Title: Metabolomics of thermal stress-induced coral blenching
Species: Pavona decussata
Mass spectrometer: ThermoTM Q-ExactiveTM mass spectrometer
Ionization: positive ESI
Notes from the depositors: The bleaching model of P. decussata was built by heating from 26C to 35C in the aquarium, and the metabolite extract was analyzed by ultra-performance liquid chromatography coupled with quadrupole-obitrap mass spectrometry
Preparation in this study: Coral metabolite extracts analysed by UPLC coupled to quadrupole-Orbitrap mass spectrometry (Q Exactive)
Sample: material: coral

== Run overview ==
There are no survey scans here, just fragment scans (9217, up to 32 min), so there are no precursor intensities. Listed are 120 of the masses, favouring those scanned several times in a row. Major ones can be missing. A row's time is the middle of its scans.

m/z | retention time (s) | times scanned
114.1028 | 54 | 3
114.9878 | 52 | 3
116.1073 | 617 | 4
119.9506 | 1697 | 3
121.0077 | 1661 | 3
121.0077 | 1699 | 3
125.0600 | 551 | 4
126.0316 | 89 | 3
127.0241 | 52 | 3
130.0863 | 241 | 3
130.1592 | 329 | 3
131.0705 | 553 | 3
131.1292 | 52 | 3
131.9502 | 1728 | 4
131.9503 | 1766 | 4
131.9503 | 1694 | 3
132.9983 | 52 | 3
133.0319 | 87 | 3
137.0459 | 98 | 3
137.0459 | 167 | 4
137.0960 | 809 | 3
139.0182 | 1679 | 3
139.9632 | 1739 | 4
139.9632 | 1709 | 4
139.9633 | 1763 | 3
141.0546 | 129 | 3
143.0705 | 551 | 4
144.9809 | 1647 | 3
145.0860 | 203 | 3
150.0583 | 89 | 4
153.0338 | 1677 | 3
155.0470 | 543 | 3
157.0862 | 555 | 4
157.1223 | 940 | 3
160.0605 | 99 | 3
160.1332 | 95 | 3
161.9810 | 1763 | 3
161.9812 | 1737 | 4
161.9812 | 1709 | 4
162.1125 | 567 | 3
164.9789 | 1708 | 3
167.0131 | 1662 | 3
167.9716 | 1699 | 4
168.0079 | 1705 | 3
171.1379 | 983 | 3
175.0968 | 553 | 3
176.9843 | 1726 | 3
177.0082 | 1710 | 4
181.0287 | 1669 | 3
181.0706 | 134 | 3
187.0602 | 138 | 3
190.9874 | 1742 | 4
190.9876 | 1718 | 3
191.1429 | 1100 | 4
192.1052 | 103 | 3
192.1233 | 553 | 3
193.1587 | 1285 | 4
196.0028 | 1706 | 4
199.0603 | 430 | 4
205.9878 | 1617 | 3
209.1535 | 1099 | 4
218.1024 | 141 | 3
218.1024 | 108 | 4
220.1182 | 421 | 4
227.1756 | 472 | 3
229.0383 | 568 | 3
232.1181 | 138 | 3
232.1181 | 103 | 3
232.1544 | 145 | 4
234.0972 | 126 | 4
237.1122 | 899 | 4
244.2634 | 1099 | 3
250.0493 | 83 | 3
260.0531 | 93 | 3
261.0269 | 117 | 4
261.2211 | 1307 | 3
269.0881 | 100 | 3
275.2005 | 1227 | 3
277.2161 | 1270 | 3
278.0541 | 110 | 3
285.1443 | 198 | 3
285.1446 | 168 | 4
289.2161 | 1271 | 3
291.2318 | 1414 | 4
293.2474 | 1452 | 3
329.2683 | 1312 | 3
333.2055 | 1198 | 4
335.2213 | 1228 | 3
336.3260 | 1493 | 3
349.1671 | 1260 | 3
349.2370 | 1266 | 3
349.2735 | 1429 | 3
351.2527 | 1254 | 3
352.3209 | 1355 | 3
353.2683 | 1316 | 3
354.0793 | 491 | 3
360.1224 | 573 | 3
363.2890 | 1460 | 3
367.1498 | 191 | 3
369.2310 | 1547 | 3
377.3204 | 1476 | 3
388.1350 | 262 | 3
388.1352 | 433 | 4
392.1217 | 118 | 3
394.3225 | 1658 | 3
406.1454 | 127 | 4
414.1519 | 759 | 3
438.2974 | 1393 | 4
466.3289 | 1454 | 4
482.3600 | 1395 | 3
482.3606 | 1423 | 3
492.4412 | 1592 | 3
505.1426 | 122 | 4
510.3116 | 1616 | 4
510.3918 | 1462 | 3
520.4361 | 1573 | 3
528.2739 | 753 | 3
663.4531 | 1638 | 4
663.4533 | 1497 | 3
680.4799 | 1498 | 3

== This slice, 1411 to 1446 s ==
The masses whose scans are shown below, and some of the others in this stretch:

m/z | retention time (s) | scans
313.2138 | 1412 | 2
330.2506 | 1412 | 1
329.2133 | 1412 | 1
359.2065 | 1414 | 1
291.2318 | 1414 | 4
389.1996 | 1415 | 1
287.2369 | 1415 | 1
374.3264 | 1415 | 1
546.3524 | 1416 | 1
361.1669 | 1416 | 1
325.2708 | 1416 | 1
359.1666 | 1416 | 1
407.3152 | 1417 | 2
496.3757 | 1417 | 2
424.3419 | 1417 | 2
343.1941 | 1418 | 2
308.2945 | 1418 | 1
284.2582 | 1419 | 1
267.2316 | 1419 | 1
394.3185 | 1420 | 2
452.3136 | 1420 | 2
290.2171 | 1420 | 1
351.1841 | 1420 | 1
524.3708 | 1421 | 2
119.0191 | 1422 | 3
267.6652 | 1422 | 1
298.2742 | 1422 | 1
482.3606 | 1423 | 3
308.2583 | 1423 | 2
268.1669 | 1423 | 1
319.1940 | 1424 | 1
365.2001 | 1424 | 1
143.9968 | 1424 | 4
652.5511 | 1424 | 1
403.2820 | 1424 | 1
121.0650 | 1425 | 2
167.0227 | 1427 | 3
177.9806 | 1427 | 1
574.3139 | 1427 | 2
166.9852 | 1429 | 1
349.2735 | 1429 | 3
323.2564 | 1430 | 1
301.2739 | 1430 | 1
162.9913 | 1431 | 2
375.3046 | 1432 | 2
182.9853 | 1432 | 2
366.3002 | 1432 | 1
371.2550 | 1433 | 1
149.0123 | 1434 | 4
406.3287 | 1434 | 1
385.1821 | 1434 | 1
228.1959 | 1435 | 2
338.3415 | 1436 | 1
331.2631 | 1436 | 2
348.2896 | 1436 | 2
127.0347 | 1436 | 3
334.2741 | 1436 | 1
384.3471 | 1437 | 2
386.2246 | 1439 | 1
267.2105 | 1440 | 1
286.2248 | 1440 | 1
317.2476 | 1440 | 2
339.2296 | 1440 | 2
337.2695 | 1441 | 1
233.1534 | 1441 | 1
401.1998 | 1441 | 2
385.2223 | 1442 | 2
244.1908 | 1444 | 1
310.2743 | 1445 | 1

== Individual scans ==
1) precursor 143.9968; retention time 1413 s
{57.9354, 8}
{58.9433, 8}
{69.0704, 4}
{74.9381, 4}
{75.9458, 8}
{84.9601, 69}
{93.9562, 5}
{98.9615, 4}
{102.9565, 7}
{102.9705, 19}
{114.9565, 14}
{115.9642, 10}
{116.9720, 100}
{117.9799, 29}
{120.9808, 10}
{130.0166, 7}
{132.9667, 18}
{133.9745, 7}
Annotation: Likely inorganic or metal-containing ion.

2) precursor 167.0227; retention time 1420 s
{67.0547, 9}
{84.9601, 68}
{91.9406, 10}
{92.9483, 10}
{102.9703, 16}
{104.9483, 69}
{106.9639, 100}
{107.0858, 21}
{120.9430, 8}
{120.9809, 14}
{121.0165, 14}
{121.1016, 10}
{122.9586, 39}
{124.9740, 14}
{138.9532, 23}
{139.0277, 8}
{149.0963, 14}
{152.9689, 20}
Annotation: Likely inorganic or metal-containing ion.

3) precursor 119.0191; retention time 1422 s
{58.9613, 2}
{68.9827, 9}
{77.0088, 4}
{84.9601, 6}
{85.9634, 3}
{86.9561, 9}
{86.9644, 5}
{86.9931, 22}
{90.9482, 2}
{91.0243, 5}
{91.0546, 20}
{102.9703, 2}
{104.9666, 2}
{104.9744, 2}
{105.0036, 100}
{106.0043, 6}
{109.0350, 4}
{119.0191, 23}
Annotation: Probably not a sample metabolite as such: magnesium adduct ion, MgC2H7O4+.

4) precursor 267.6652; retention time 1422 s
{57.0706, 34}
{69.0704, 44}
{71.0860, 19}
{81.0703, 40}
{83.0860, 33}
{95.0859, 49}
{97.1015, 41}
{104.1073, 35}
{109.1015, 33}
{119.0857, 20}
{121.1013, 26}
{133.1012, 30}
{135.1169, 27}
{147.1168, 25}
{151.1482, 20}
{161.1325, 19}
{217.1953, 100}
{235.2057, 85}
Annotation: Small ions: 57.0706 C4H9+. No formula scored well. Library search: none.

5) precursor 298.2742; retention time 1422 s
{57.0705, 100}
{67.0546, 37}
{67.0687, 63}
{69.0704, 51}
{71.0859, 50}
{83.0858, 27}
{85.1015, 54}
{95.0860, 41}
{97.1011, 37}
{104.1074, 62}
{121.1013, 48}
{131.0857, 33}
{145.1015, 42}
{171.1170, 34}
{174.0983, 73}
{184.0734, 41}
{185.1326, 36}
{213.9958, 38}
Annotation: Small ions: 104.1074 C5H14NO+, 97.1011 C7H13+, 95.0860 C7H11+, 85.1015 C6H13+, 83.0858 C6H11+, 71.0859 C5H11+, 69.0704 C5H9+, 67.0546 C5H7+, 57.0705 C4H9+. Often a marker: 104.1074 (choline); isomers are possible. No formula scored well. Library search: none.

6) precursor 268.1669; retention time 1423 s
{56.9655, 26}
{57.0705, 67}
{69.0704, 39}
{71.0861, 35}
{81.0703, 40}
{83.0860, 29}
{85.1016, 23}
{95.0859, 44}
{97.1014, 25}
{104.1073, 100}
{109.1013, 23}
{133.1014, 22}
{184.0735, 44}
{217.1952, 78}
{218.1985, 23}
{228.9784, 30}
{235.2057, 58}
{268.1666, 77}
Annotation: Small ions: 133.1014 C10H13+, 109.1013 C8H13+, 104.1073 C5H14NO+, 97.1014 C7H13+, 95.0859 C7H11+, 85.1016 C6H13+, 83.0860 C6H11+, 81.0703 C6H9+, 71.0861 C5H11+, 69.0704 C5H9+, 57.0705 C4H9+. Often a marker: 104.1073 (choline); isomers are possible. No formula scored well. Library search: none.

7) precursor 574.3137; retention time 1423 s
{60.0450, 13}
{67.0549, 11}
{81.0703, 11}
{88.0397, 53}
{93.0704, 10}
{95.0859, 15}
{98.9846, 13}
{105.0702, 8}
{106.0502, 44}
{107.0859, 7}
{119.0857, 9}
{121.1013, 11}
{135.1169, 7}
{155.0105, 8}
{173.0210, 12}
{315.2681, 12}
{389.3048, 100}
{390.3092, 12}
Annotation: A weak lead: LPS 22:4, C28H48NO9P, [M+H]+.
Annotated peaks:
m/z 389.3048 C25H41O3+
m/z 315.2681 C22H35O+
m/z 173.0210 C3H10O6P+
m/z 155.0105 C3H8O5P+
m/z 135.1169 C10H15+
m/z 121.1013 C9H13+
m/z 119.0857 C9H11+
m/z 107.0859 C8H11+
m/z 106.0502 C3H8NO3+
m/z 105.0702 C8H9+
m/z 98.9846 H4O4P+
m/z 95.0859 C7H11+
m/z 93.0704 C7H9+
m/z 88.0397 C3H6NO2+
m/z 81.0703 C6H9+
m/z 67.0549 C5H7+
m/z 60.0450 C2H6NO+

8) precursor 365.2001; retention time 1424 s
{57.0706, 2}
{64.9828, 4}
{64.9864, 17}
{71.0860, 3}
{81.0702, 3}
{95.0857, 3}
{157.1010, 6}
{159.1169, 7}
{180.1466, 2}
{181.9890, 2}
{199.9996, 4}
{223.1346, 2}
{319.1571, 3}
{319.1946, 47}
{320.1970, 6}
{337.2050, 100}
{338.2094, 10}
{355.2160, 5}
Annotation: Precursor loses CO to 337.2050, CH2O2 to 319.1946. Small ions: 159.1169 C12H15+, 157.1010 C12H13+. Candidate ion formulas, none certain: C17H33O6S+, score 0.10. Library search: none.

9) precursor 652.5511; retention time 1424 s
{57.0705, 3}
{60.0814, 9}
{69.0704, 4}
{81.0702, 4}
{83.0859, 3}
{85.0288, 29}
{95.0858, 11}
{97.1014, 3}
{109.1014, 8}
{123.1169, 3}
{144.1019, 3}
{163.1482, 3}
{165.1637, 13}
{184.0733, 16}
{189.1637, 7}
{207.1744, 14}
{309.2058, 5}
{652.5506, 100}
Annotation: Small ions: 165.1637 C12H21+, 163.1482 C12H19+, 123.1169 C9H15+, 109.1014 C8H13+, 97.1014 C7H13+, 95.0858 C7H11+, 85.0288 C4H5O2+, 83.0859 C6H11+, 81.0702 C6H9+, 69.0704 C5H9+, 60.0814 C3H10N+, 57.0705 C4H9+. Often a marker: 85.0288 (the acylcarnitine marker); isomers are possible. No formula scored well. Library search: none.

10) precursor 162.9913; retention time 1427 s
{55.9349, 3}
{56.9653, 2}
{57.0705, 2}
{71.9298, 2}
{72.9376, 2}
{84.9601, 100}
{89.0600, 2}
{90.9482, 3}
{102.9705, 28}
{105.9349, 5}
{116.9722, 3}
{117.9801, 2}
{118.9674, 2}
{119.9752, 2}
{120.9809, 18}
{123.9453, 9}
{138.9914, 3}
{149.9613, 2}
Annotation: Likely inorganic or metal-containing ion.

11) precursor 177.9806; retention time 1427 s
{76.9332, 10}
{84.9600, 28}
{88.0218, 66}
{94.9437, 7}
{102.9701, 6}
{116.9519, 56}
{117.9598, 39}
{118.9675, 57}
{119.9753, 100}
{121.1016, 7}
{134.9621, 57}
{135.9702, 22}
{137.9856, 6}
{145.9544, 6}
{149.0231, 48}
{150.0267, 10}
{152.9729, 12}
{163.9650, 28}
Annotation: Likely inorganic or metal-containing ion.

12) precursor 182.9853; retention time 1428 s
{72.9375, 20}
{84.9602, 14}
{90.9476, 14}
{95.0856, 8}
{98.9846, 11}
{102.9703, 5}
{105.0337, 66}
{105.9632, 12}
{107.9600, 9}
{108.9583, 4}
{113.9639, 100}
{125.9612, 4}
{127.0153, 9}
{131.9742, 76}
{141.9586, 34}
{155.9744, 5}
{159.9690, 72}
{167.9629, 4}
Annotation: Likely inorganic or metal-containing ion.

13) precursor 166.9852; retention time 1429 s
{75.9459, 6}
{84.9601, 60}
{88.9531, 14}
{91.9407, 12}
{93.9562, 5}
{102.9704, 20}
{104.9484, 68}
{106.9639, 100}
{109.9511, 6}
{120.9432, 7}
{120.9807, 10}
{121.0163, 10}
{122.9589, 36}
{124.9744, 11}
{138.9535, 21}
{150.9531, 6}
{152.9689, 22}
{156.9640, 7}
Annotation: Likely inorganic or metal-containing ion.

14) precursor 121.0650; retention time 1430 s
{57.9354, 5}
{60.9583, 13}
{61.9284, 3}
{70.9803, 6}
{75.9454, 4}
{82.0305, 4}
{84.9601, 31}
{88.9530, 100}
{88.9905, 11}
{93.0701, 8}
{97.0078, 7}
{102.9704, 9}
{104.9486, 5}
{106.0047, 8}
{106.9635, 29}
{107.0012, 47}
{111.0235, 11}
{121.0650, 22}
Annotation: Best ion formula, uncertain: C8H9O+. Possibly formed in the source. Some main peaks are unassigned, so the spectrum may be mixed.

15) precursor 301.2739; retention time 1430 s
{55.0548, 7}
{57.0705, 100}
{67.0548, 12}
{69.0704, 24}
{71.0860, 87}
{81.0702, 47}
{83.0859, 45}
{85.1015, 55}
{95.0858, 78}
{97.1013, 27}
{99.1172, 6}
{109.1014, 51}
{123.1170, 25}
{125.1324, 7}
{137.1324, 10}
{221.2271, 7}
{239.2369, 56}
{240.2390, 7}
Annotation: C18H37O3+; most likely C18H36O3 as [M+H]+. No structure assigned.
Annotated peaks:
m/z 239.2369 C16H31O+ (loss of C2H6O2)
m/z 221.2271 C16H29+
m/z 137.1324 C10H17+
m/z 125.1324 C9H17+
m/z 123.1170 C9H15+
m/z 109.1014 C8H13+
m/z 99.1172 C7H15+
m/z 97.1013 C7H13+
m/z 95.0858 C7H11+
m/z 85.1015 C6H13+
m/z 83.0859 C6H11+
m/z 81.0702 C6H9+
m/z 71.0860 C5H11+
m/z 69.0704 C5H9+
m/z 67.0548 C5H7+
m/z 57.0705 C4H9+
m/z 55.0548 C4H7+
Structure candidates for C18H36O3 [M+H]+, most likely first:
2-Hydroxyethyl palmitate, CCCCCCCCCCCCCCCC(=O)OCCO 0.50
2-hydroxypropyl pentadecanoate, CCCCCCCCCCCCCCC(=O)OCC(C)O 0.04
something else 0.46

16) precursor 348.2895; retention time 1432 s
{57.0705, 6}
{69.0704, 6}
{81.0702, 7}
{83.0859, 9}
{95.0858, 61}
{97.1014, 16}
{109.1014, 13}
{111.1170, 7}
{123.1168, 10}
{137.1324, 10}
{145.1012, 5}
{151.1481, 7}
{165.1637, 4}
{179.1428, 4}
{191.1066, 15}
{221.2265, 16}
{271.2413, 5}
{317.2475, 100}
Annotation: Ion formula C22H38NO2+; adduct and structure open.
Annotated peaks:
m/z 317.2475 C21H33O2+ (loss of CH5N)
m/z 221.2265 C16H29+
m/z 191.1066 C12H15O2+
m/z 179.1428 C12H19O+
m/z 165.1637 C12H21+
m/z 151.1481 C11H19+
m/z 145.1012 C11H13+
m/z 137.1324 C10H17+
m/z 123.1168 C9H15+
m/z 111.1170 C8H15+
m/z 109.1014 C8H13+
m/z 97.1014 C7H13+
m/z 95.0858 C7H11+
m/z 83.0859 C6H11+
m/z 81.0702 C6H9+
m/z 69.0704 C5H9+
m/z 57.0705 C4H9+

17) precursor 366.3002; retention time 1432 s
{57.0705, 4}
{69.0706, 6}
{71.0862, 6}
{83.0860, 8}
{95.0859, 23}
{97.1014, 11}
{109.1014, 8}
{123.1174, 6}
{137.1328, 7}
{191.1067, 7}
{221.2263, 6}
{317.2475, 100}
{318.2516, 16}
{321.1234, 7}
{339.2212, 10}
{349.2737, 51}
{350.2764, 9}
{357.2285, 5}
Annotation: C22H40NO3+; most likely C22H36O3 as [M+NH4]+. No structure assigned.
Annotated peaks:
m/z 349.2737 C22H37O3+ (loss of NH3)
m/z 317.2475 C21H33O2+
m/z 221.2263 C16H29+
m/z 191.1067 C12H15O2+
m/z 137.1328 C10H17+
m/z 123.1174 C9H15+
m/z 109.1014 C8H13+
m/z 97.1014 C7H13+
m/z 95.0859 C7H11+
m/z 83.0860 C6H11+
m/z 71.0862 C5H11+
m/z 69.0706 C5H9+
m/z 57.0705 C4H9+

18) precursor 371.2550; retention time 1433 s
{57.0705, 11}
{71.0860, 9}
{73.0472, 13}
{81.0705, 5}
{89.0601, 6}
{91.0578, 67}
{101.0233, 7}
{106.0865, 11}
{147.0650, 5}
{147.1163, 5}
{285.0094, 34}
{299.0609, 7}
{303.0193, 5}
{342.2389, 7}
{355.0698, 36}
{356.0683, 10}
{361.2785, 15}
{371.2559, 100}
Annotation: Comes out with scan 17, and together they fit one molecule, C22H36O3, as [M+NH4]+ there and [M+Na]+ here. The ion is then C22H36NaO3+.

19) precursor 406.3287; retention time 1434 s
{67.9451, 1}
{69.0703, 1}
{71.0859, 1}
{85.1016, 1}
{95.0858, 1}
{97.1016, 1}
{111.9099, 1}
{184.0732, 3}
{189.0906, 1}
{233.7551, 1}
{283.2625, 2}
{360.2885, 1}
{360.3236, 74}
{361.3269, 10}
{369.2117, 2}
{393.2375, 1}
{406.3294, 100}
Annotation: C23H45NNaO3+; most likely C23H45NO3 as [M+Na]+. No structure assigned. This ion alone may not settle the call.
Annotated peaks:
m/z 406.3294 precursor
m/z 360.3236 C22H43NNaO+ (loss of CH2O2)

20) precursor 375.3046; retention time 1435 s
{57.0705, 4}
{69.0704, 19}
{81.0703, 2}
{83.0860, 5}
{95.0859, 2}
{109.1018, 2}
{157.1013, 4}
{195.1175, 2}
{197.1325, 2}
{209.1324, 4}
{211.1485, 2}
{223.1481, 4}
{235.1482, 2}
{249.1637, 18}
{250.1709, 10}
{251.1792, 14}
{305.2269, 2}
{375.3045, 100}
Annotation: Ion formula C28H39+; adduct and structure open.
Annotated peaks:
m/z 375.3045 precursor
m/z 305.2269 C23H29+ (loss of C5H10)
m/z 251.1792 C19H23+
m/z 249.1637 C19H21+
m/z 235.1482 C18H19+
m/z 223.1481 C17H19+
m/z 211.1485 C16H19+
m/z 209.1324 C16H17+
m/z 197.1325 C15H17+
m/z 195.1175 C15H15+
m/z 157.1013 C12H13+
m/z 109.1018 C8H13+
m/z 95.0859 C7H11+
m/z 83.0860 C6H11+
m/z 81.0703 C6H9+
m/z 69.0704 C5H9+
m/z 57.0705 C4H9+

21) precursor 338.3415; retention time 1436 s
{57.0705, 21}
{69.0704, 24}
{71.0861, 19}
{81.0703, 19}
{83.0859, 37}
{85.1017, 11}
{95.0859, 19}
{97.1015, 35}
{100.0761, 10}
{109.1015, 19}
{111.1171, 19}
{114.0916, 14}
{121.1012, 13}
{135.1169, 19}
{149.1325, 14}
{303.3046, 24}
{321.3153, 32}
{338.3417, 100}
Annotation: Ion formula C22H44NO+; adduct and structure open. Likely class: Fatty Acyls.
Annotated peaks:
m/z 338.3417 precursor
m/z 321.3153 C22H41O+ (loss of NH3)
m/z 303.3046 C22H39+ (loss of H2O + NH3)
m/z 149.1325 C11H17+
m/z 135.1169 C10H15+
m/z 121.1012 C9H13+
m/z 114.0916 C6H12NO+
m/z 111.1171 C8H15+
m/z 109.1015 C8H13+
m/z 100.0761 C5H10NO+
m/z 97.1015 C7H13+
m/z 95.0859 C7H11+
m/z 85.1017 C6H13+
m/z 83.0859 C6H11+
m/z 81.0703 C6H9+
m/z 71.0861 C5H11+
m/z 69.0704 C5H9+
m/z 57.0705 C4H9+

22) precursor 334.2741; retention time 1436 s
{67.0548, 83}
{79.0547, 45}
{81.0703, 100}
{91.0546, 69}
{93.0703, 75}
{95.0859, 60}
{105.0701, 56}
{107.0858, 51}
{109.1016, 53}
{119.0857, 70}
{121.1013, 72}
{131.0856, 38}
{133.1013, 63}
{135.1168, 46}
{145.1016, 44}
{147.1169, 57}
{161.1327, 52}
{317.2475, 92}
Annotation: Ion formula C21H36NO2+; adduct and structure open.
Annotated peaks:
m/z 317.2475 C21H33O2+ (loss of NH3)
m/z 161.1327 C12H17+
m/z 147.1169 C11H15+
m/z 145.1016 C11H13+
m/z 135.1168 C10H15+
m/z 133.1013 C10H13+
m/z 131.0856 C10H11+
m/z 121.1013 C9H13+
m/z 119.0857 C9H11+
m/z 109.1016 C8H13+
m/z 107.0858 C8H11+
m/z 105.0701 C8H9+
m/z 95.0859 C7H11+
m/z 93.0703 C7H9+
m/z 91.0546 C7H7+
m/z 81.0703 C6H9+
m/z 79.0547 C6H7+
m/z 67.0548 C5H7+

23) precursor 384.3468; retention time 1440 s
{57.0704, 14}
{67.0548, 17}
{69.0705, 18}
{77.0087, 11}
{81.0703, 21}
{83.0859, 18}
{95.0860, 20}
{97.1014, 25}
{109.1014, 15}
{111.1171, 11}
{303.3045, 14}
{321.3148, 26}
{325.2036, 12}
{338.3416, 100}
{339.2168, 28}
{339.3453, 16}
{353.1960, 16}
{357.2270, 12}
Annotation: Elutes with scan 19, and the two masses fit one molecule, C23H45NO3, as [M+Na]+ there and [M+H]+ here. That would make the ion C23H46NO3+.
Annotated peaks:
m/z 338.3416 C22H44NO+ (loss of CH2O2)
m/z 321.3148 C22H41O+ (loss of CH5NO2)
m/z 303.3045 C22H39+
m/z 111.1171 C8H15+
m/z 109.1014 C8H13+
m/z 97.1014 C7H13+
m/z 95.0860 C7H11+
m/z 83.0859 C6H11+
m/z 81.0703 C6H9+
m/z 69.0705 C5H9+
m/z 67.0548 C5H7+
m/z 57.0704 C4H9+

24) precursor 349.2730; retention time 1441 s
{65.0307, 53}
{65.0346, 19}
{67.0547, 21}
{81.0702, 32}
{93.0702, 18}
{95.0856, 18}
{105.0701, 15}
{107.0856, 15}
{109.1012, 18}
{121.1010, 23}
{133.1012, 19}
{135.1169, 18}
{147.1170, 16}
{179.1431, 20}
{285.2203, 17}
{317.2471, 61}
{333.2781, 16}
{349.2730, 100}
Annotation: Comes out with scan 17, and together they fit one molecule, C22H36O3, as [M+NH4]+ there and [M+H]+ here. So this ion is probably C22H37O3+.
Annotated peaks:
m/z 349.2730 precursor
m/z 317.2471 C21H33O2+ (loss of CH4O)
m/z 179.1431 C12H19O+
m/z 147.1170 C11H15+
m/z 135.1169 C10H15+
m/z 133.1012 C10H13+
m/z 121.1010 C9H13+
m/z 109.1012 C8H13+
m/z 107.0856 C8H11+
m/z 105.0701 C8H9+
m/z 95.0856 C7H11+
m/z 93.0702 C7H9+
m/z 81.0702 C6H9+
m/z 67.0547 C5H7+

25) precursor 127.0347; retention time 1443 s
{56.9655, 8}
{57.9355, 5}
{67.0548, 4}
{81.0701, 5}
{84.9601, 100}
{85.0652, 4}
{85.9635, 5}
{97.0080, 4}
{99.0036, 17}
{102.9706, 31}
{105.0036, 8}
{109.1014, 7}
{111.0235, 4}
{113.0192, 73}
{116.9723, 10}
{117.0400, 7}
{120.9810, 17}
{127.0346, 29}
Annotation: Precursor loses C2H4 to 99.0036. No formula scored well. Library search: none.

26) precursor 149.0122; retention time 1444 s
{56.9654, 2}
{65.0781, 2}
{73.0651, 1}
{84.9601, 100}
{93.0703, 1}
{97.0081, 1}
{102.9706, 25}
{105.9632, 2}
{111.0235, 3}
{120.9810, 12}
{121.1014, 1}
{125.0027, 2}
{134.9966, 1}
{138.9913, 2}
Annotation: Probably not a sample metabolite as such: calcium adduct ion, CaC3H9O4+.

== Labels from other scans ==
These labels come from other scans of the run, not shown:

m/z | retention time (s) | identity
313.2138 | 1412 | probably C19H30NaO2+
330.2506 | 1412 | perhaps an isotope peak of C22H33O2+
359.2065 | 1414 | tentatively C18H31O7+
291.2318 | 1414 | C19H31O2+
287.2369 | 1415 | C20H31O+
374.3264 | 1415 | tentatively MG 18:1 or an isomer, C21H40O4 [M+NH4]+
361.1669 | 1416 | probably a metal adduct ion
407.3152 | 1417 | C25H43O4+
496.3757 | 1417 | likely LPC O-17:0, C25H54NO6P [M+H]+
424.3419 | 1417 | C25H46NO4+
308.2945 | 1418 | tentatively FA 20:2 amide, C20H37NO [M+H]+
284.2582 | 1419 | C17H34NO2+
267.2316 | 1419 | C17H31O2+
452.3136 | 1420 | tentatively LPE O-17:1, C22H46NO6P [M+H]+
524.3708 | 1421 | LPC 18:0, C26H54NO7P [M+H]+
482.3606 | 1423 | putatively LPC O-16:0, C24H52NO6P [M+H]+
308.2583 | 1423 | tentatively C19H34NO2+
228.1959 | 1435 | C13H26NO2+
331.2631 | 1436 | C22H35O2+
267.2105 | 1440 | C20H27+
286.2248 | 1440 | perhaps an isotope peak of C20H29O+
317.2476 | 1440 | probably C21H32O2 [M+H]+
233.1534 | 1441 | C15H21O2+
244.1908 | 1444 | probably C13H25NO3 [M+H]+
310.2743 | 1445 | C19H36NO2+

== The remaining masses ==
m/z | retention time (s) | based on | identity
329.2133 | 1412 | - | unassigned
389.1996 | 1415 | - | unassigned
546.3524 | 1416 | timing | probably [M+Na]+ of the molecule that gives 524.3708 (LPC 18:0)
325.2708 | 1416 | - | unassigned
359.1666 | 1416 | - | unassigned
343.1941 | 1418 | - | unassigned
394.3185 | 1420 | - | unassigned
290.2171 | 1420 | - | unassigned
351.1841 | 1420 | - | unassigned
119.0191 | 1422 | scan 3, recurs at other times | probably a magnesium adduct ion (perhaps background, or a peak's tail)
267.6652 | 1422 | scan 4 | unassigned
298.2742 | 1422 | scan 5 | unassigned
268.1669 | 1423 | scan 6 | unassigned
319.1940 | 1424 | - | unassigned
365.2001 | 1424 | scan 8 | unassigned
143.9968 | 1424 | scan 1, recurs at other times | probably an inorganic or metal-containing ion (perhaps background, or a peak's tail)
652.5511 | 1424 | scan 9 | unassigned
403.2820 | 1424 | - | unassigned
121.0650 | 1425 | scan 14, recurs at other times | tentatively C8H9O+ (the spectrum may be mixed) (perhaps background, or a peak's tail)
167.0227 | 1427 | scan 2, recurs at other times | probably an inorganic or metal-containing ion (perhaps background, or a peak's tail)
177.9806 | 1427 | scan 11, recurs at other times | probably an inorganic or metal-containing ion (perhaps background, or a peak's tail)
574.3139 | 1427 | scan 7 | tentatively LPS 22:4, C28H48NO9P [M+H]+
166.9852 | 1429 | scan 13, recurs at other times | probably an inorganic or metal-containing ion (perhaps background, or a peak's tail)
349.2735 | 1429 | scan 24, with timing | probably [M+H]+ of the molecule that gives 366.3002 (C22H36O3)
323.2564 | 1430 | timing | probably [M+Na]+ of the molecule that gives 301.2739 (C18H36O3)
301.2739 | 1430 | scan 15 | probably C18H36O3 [M+H]+
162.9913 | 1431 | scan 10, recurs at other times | probably an inorganic or metal-containing ion (perhaps background, or a peak's tail)
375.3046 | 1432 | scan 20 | C28H39+
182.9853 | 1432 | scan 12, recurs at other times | probably an inorganic or metal-containing ion (perhaps background, or a peak's tail)
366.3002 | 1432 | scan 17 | probably C22H36O3 [M+NH4]+
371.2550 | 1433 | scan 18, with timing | probably [M+Na]+ of the molecule that gives 366.3002 (C22H36O3)
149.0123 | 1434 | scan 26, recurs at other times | probably a calcium adduct ion (perhaps background, or a peak's tail)
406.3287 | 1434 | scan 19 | probably C23H45NO3 [M+Na]+
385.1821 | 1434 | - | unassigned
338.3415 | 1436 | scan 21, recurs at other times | C22H44NO+ (perhaps background, or a peak's tail)
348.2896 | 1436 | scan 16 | C22H38NO2+
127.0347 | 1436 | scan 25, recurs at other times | unassigned (perhaps background, or a peak's tail)
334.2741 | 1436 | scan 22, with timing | probably [M+NH4]+ of the molecule that gives 317.2476 (C21H32O2)
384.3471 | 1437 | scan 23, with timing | probably [M+H]+ of the molecule that gives 406.3287 (C23H45NO3)
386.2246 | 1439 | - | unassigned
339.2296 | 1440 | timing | probably [M+Na]+ of the molecule that gives 317.2476 (C21H32O2)
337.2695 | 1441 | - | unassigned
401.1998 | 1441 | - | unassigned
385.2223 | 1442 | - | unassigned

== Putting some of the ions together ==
- At 1421 s, 2 masses probably come from one molecule, LPC 18:0 (C26H54NO7P): 524.3708 [M+H]+ and 546.3524 [M+Na]+.
- At 1430 s, 2 masses probably come from one molecule, C18H36O3: 301.2739 [M+H]+ and 323.2564 [M+Na]+.
- At 1432 s, 3 masses probably come from one molecule, C22H36O3: 366.3002 [M+NH4]+, 349.2735 [M+H]+ and 371.2550 [M+Na]+.
- At 1434 s, 2 masses probably come from one molecule, C23H45NO3: 406.3287 [M+Na]+ and 384.3471 [M+H]+.
- At 1440 s, 3 masses probably come from one molecule, C21H32O2: 317.2476 [M+H]+, 339.2296 [M+Na]+ and 334.2741 [M+NH4]+.